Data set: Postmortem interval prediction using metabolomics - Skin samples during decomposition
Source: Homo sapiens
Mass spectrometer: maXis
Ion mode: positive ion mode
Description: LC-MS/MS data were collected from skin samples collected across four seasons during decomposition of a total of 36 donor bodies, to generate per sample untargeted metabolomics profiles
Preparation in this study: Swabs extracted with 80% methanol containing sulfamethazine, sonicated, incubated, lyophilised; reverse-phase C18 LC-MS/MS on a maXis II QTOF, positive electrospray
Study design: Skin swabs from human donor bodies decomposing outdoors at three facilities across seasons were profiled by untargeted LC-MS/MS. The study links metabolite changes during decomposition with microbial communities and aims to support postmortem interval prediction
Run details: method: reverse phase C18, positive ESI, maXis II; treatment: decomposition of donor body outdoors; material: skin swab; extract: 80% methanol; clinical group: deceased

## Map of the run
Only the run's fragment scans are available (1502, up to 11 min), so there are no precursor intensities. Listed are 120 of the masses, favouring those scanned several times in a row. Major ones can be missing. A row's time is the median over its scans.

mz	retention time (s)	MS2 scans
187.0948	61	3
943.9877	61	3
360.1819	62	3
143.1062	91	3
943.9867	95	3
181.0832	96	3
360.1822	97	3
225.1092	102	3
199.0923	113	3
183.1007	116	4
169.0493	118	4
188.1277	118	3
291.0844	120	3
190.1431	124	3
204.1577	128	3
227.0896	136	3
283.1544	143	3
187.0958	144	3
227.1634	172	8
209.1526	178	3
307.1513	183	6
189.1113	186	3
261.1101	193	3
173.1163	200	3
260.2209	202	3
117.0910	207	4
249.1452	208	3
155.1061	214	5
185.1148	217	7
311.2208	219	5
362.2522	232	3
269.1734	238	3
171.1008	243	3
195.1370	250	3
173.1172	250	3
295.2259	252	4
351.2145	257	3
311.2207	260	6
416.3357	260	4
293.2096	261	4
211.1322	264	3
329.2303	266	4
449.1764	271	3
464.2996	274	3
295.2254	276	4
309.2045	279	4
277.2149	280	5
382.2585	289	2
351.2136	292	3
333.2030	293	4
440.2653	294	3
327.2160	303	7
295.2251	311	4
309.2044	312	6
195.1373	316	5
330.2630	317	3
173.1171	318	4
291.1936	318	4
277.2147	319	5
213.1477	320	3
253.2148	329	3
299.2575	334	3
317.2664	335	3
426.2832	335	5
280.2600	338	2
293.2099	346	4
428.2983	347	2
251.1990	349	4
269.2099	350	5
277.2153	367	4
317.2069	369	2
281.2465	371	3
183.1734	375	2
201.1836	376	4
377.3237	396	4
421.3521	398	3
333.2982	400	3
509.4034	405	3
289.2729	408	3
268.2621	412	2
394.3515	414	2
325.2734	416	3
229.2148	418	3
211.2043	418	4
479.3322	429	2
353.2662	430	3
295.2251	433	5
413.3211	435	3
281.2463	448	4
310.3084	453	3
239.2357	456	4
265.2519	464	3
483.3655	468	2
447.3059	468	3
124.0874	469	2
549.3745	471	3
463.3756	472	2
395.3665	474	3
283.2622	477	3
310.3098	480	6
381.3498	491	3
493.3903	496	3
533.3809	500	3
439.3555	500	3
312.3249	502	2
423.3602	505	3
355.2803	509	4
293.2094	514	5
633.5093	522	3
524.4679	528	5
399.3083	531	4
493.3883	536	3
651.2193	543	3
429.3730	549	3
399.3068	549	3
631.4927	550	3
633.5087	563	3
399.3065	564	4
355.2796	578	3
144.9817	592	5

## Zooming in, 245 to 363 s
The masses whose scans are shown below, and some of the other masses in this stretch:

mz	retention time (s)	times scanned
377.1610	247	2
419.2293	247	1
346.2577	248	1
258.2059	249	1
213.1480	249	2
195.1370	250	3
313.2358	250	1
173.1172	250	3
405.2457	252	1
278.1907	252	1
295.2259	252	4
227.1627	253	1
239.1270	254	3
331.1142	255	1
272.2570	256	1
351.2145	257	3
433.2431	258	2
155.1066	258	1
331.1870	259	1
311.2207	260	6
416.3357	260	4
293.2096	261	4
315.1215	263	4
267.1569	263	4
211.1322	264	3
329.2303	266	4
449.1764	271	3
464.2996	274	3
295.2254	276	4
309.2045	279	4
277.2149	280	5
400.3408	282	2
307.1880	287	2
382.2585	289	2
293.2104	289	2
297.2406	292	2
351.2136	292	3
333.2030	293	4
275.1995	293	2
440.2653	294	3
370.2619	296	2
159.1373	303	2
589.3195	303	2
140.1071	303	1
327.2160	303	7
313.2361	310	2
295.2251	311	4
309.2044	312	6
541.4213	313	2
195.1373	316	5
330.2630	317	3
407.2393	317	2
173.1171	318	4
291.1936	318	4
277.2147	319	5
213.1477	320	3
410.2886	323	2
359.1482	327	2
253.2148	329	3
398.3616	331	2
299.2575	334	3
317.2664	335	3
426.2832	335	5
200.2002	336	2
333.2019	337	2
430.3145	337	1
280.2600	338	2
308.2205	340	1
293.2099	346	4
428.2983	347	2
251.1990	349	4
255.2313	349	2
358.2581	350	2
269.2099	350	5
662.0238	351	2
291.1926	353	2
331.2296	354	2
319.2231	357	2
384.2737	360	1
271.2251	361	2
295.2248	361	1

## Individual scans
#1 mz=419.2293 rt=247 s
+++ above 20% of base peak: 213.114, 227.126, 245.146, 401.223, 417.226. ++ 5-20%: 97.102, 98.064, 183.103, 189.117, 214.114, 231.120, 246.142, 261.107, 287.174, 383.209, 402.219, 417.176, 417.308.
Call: Best ion formula, uncertain: C20H35O9+. A better scan would help confirm this.

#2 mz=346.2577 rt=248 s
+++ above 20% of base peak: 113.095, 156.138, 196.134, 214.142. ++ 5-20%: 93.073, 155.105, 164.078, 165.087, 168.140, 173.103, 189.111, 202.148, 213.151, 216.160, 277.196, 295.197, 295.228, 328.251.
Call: Likely formula C18H35NO5 ([M+H]+, ion C18H36NO5+). A better scan would help confirm this.
Assigned peaks: m/z 113.095 C7H13O+ | m/z 155.105 C9H15O2+ | m/z 156.138 C9H18NO+ | m/z 189.111 C9H17O4+ | m/z 214.142 C11H20NO3+ | m/z 216.160 C11H22NO3+ | m/z 328.251 C18H34NO4+ (loss of H2O)

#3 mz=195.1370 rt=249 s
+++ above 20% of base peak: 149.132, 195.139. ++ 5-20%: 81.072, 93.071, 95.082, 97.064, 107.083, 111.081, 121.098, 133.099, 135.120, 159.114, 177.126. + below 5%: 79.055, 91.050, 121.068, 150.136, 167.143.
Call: Composition C12H19O2+; not identified further. A better scan would help confirm this.

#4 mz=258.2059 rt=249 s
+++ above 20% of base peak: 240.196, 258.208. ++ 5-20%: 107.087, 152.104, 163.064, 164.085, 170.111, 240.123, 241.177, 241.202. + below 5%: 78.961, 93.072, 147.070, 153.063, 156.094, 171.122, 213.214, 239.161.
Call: Likely formula C14H27NO3 ([M+H]+, ion C14H28NO3+).
Assigned peaks: m/z 107.087 C8H11+ | m/z 240.196 C14H26NO2+ (loss of H2O) | m/z 258.208 C14H28NO3+ (precursor)

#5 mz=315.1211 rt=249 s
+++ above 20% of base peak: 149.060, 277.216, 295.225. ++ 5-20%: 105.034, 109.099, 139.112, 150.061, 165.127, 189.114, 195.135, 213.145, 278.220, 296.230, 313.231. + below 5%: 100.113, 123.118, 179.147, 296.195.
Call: Tentatively Diethylene glycol dibenzoate, O=C(OCCOCCOC(=O)c1ccccc1)c1ccccc1 or a related isomer (C18H18O5, [M+H]+).
Assigned peaks: m/z 105.034 C7H5O+ | m/z 149.060 C9H9O2+
Possible structures for C18H18O5 [M+H]+ (probability): Diethylene glycol dibenzoate, O=C(OCCOCCOC(=O)c1ccccc1)c1ccccc1: 0.43 | something else: 0.57

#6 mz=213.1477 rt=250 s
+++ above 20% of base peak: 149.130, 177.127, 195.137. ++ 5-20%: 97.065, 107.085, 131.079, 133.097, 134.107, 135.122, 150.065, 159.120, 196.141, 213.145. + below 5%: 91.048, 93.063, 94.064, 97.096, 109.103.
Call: Likely formula C12H20O3 ([M+H]+, ion C12H21O3+).
Assigned peaks: m/z 97.065 C6H9O+ | m/z 107.085 C8H11+ | m/z 177.127 C12H17O+ (loss of 2 H2O) | m/z 195.137 C12H19O2+ (loss of H2O)

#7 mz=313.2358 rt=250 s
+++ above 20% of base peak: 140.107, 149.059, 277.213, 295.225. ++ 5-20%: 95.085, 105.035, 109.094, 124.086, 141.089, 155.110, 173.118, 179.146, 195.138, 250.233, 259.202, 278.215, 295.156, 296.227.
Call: Composition C18H33O4+; not identified further. A better scan would help confirm this.
Assigned peaks: m/z 95.085 C7H11+ | m/z 105.035 C7H5O+ | m/z 149.059 C9H9O2+ | m/z 173.118 C9H17O3+ | m/z 195.138 C12H19O2+ | m/z 295.225 C18H31O3+ (loss of H2O)

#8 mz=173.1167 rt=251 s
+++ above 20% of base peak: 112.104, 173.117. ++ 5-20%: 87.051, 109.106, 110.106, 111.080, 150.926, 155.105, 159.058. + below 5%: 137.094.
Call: Best ion formula, uncertain: C9H17O3+.

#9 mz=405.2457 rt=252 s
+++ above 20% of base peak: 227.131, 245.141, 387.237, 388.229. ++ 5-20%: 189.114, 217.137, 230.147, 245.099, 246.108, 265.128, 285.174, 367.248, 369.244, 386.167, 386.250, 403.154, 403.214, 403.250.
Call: Composition C20H37O8+; not identified further. A better scan would help confirm this. Some main peaks are unassigned, so the spectrum may be mixed.

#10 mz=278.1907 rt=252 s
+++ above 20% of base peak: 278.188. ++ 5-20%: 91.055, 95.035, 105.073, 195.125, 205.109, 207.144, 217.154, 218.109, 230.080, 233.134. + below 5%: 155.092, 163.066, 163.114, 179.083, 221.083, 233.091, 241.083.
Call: Composition C20H24N+; not identified further. A better scan would help confirm this.

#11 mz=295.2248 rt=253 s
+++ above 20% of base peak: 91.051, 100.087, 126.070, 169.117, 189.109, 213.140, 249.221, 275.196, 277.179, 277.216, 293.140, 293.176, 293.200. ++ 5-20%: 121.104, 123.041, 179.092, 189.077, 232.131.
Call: Best ion formula, uncertain: C18H31O3+. Some main peaks are unassigned, so the spectrum may be mixed.

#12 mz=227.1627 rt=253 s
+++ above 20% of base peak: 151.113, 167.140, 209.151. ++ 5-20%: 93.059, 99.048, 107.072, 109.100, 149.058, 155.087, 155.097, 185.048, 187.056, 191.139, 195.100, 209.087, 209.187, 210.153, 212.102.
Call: Best ion formula, uncertain: C13H23O3+.

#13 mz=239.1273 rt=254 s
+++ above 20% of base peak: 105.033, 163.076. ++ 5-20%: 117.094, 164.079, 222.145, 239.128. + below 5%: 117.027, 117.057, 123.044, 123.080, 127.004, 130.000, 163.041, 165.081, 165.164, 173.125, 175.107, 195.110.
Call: Likely formula C13H18O4 ([M+H]+, ion C13H19O4+). Likely class: Benzene and substituted derivatives. A better scan would help confirm this.
Assigned peaks: m/z 105.033 C7H5O+ | m/z 163.076 C10H11O2+ (loss of C3H8O2) | m/z 239.128 C13H19O4+ (precursor)
Possible structures for C13H18O4 [M+H]+ (probability): 1-(2-hydroxypropoxy)propan-2-yl benzoate, CC(O)COCC(C)OC(=O)c1ccccc1: 0.17 | 1-(1-hydroxypropan-2-yloxy)propan-2-yl benzoate, CC(CO)OCC(C)OC(=O)c1ccccc1: 0.08 | 2-(2-hydroxypropoxy)propyl benzoate, CC(O)COC(C)COC(=O)c1ccccc1: 0.08 | 3-(3-hydroxypropoxy)propyl benzoate, O=C(OCCCOCCCO)c1ccccc1: 0.05 | 2-(1-hydroxypropan-2-yloxy)propyl benzoate, CC(CO)OC(C)COC(=O)c1ccccc1: 0.04 | something else: 0.58

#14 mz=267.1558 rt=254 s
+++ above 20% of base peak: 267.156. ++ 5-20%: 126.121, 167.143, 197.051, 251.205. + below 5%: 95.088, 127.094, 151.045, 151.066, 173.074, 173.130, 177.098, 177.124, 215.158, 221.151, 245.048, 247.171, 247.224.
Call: Precursor loses CH2O2 to 221.151.

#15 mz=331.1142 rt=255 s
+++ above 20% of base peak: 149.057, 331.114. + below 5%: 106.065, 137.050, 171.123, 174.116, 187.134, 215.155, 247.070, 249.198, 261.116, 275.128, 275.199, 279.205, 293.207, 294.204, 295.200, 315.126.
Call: Best ion formula, uncertain: C16H20NaO6+.

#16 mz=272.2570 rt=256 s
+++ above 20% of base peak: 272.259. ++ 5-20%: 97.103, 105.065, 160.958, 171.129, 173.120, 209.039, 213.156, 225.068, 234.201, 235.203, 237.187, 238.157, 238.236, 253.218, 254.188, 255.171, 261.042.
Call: Best ion formula, uncertain: C16H34NO2+. A better scan would help confirm this.

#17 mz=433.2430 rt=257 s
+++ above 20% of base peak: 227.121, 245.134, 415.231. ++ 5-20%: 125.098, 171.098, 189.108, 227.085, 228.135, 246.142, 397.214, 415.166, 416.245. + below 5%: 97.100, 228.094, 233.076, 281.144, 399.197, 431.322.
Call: Best ion formula, uncertain: C21H37O9+. A better scan would help confirm this. Some main peaks are unassigned, so the spectrum may be mixed.

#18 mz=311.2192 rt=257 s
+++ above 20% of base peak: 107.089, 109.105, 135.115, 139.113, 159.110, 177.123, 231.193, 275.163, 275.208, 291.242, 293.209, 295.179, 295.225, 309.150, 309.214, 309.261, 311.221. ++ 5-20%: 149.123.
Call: Composition C18H31O4+; not identified further. A better scan would help confirm this. Some main peaks are unassigned, so the spectrum may be mixed.

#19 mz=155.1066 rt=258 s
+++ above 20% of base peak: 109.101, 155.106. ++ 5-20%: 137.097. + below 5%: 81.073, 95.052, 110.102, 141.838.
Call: Likely formula C9H14O2 ([M+H]+, ion C9H15O2+). A better scan would help confirm this.
Assigned peaks: m/z 109.101 C8H13+ (loss of CH2O2) | m/z 137.097 C9H13O+ (loss of H2O) | m/z 155.106 C9H15O2+ (precursor)
Possible structures for C9H14O2 [M+H]+ (probability): 4-methyl-2-propan-2-yl-2,3-dihydropyran-6-one, CC1=CC(=O)OC(C(C)C)C1: 0.34 | 2-nonen-4-olide, CCCCCC1C=CC(=O)O1: 0.14 | 2-butan-2-yl-2,3-dihydropyran-6-one, CCC(C)C1CC=CC(=O)O1: 0.03 | 2-butyl-3-methyl-2H-furan-5-one, CCCCC1OC(=O)C=C1C: 0.03 | 2-(3-methylcyclohexen-1-yl)acetic acid, CC1C=C(CC(=O)O)CCC1: 0.03 | something else: 0.43

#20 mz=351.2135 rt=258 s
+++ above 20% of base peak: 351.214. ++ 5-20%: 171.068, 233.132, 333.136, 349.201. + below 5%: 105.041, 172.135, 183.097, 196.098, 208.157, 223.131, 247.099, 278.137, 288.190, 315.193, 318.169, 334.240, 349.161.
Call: Best ion formula, uncertain: C20H31O5+. A better scan would help confirm this.

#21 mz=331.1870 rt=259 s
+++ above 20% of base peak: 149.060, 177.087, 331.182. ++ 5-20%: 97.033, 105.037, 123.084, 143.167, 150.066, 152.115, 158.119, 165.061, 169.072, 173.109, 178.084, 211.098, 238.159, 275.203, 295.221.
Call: Elutes with scan 19, and the two masses fit one molecule, C9H14O2, as [M+H]+ there and [2M+Na]+ here. From this scan alone: Best ion formula, uncertain: C20H27O4+. A better scan would help confirm this.

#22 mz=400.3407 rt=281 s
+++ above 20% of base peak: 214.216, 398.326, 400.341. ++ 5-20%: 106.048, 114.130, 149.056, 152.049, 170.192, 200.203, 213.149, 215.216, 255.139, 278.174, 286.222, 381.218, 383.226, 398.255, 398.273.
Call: Composition C23H46NO4+; not identified further.
Assigned peaks: m/z 170.192 C11H24N+ | m/z 200.203 C12H26NO+ | m/z 213.149 C12H21O3+ | m/z 214.216 C13H28NO+ | m/z 400.341 C23H46NO4+ (precursor)

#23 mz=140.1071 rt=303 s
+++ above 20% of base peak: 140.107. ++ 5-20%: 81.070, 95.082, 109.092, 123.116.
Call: Best ion formula, uncertain: C8H14NO+.

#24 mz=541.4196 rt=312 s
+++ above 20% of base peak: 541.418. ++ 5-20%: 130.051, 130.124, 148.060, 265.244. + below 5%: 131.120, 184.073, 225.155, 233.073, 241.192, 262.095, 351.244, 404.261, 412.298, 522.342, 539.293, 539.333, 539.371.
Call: Unassigned.

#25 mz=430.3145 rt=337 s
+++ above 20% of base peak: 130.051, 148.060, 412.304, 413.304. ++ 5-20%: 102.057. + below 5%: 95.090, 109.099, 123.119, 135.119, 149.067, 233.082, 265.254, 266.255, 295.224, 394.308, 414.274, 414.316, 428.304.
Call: Likely formula C23H43NO6 ([M+H]+, ion C23H44NO6+).
Assigned peaks: m/z 130.051 C5H8NO3+ | m/z 148.060 C5H10NO4+ | m/z 412.304 C23H42NO5+ (loss of H2O)

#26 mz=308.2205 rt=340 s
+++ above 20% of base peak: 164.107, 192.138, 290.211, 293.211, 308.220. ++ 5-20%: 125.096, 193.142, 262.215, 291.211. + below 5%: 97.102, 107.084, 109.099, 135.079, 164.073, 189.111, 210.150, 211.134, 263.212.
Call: Likely formula C18H29NO3 ([M+H]+, ion C18H30NO3+).
Assigned peaks: m/z 97.102 C7H13+ | m/z 125.096 C8H13O+ | m/z 164.107 C10H14NO+ | m/z 192.138 C12H18NO+ | m/z 262.215 C17H28NO+ (loss of CH2O2) | m/z 290.211 C18H28NO2+ (loss of H2O) | m/z 308.220 C18H30NO3+ (precursor)
Possible structures for C18H29NO3 [M+H]+ (probability): CCCCCc1ccc(C(=O)CCCCCCCC(=O)O)[nH]1 (in silico): 0.15 | something else: 0.85

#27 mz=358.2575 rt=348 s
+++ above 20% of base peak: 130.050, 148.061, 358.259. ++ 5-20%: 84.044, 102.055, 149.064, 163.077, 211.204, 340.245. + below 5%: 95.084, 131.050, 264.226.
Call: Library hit: CCCCCCCCCCCCCC(=O)NC(CCC(=O)O)C(=O)O; C19H35NO5; [M+H]+. Chain isomers are possible.
Assigned peaks: m/z 84.044 C4H6NO+ | m/z 95.084 C7H11+ | m/z 102.055 C4H8NO2+ | m/z 130.050 C5H8NO3+ | m/z 131.050 C9H7O+ | m/z 148.061 C5H10NO4+ | m/z 211.204 C14H27O+ | m/z 358.259 C19H36NO5+ (precursor)

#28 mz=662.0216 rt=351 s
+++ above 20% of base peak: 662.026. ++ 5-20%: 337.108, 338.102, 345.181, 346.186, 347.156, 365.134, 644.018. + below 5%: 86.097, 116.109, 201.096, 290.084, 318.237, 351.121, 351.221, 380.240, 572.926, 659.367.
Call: Precursor loses H2O to 644.018. By mass alone: 86.097 C5H12N+.

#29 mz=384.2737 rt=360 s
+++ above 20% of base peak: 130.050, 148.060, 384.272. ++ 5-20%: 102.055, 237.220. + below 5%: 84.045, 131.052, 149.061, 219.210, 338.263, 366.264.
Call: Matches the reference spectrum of FA 16:1 amide of glutamic acid: C21H37NO5, ion [M+H]+.
Assigned peaks: m/z 84.045 C4H6NO+ | m/z 102.055 C4H8NO2+ | m/z 130.050 C5H8NO3+ | m/z 148.060 C5H10NO4+ | m/z 219.210 C16H27+ | m/z 237.220 C16H29O+ | m/z 366.264 C21H36NO4+ (loss of H2O) | m/z 384.272 C21H38NO5+ (precursor)

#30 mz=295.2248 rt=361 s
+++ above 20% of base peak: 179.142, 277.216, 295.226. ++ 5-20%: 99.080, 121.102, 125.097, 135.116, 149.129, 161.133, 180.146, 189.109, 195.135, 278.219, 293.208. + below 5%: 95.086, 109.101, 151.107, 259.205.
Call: Lipid FA 18:3;O (C18H30O3, [M+H]+), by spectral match. The places of the oxygens and of any double bond are not determined.
Assigned peaks: m/z 95.086 C7H11+ | m/z 99.080 C6H11O+ | m/z 109.101 C8H13+ | m/z 121.102 C9H13+ | m/z 135.116 C10H15+ | m/z 161.133 C12H17+ | m/z 179.142 C12H19O+ | m/z 259.205 C18H27O+ (loss of 2 H2O) | m/z 277.216 C18H29O2+ (loss of H2O) | m/z 295.226 C18H31O3+ (precursor)

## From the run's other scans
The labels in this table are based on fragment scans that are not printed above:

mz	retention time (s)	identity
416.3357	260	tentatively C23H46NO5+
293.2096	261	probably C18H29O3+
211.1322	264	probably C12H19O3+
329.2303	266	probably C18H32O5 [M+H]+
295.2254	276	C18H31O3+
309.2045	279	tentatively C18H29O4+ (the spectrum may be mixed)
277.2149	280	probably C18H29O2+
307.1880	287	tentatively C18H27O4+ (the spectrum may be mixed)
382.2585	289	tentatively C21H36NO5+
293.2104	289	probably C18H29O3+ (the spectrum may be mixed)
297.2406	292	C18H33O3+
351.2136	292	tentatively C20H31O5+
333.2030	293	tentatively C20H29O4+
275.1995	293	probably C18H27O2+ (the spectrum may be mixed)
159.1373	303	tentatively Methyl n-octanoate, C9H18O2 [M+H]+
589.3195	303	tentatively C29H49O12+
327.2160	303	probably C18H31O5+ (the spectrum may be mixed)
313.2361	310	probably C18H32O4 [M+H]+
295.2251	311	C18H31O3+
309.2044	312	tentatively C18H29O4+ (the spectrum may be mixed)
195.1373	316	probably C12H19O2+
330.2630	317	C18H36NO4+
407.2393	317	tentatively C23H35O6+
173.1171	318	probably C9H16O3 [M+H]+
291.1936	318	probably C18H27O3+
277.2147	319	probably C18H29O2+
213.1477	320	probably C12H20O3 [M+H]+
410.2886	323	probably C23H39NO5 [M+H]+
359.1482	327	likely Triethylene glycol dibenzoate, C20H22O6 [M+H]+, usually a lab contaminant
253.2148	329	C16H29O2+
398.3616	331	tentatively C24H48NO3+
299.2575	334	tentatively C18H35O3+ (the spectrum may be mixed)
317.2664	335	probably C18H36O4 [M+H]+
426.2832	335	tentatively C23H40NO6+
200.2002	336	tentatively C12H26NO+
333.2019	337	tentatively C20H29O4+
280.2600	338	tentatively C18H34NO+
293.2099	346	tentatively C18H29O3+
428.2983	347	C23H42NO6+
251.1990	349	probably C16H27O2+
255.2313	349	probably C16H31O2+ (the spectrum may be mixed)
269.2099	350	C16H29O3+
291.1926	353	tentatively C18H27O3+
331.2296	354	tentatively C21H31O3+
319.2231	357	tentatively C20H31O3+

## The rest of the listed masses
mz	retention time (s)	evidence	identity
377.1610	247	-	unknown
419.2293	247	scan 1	tentatively C20H35O9+
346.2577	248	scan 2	probably C18H35NO5 [M+H]+
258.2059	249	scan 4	probably C14H27NO3 [M+H]+
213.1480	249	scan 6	probably C12H20O3 [M+H]+
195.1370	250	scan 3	probably C12H19O2+
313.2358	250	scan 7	probably C18H33O4+
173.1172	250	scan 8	tentatively C9H17O3+
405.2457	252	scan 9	probably C20H37O8+ (the spectrum may be mixed)
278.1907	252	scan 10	probably C20H24N+
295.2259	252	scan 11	tentatively C18H31O3+ (the spectrum may be mixed)
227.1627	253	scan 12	tentatively C13H23O3+
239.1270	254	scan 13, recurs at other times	probably C13H18O4 [M+H]+ (perhaps background, or a peak's tail)
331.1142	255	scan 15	tentatively C16H20NaO6+
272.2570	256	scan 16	tentatively C16H34NO2+
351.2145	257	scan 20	tentatively C20H31O5+
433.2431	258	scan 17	tentatively C21H37O9+ (the spectrum may be mixed)
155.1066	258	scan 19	probably C9H14O2 [M+H]+
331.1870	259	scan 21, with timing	tentatively C20H27O4+, though it may just be [2M+Na]+ of the molecule that gives 155.1066 (C9H14O2)
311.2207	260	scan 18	probably C18H31O4+ (the spectrum may be mixed)
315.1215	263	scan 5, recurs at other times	tentatively Diethylene glycol dibenzoate or an isomer, C18H18O5 [M+H]+, usually a lab contaminant (perhaps background, or a peak's tail)
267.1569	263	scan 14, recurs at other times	unknown (perhaps background, or a peak's tail)
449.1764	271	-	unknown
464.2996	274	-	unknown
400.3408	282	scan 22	C23H46NO4+
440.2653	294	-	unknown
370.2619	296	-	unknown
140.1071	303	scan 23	tentatively C8H14NO+
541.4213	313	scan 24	unknown
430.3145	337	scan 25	probably C23H43NO6 [M+H]+
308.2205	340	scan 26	probably C18H29NO3 [M+H]+
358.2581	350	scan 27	putatively CCCCCCCCCCCCCC(=O)NC(CCC(=O)O)C(=O)O or an isomer, C19H35NO5 [M+H]+
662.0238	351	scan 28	unknown
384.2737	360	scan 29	putatively FA 16:1 amide of glutamic acid, C21H37NO5 [M+H]+
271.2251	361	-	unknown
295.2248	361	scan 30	putatively FA 18:3;O, C18H30O3 [M+H]+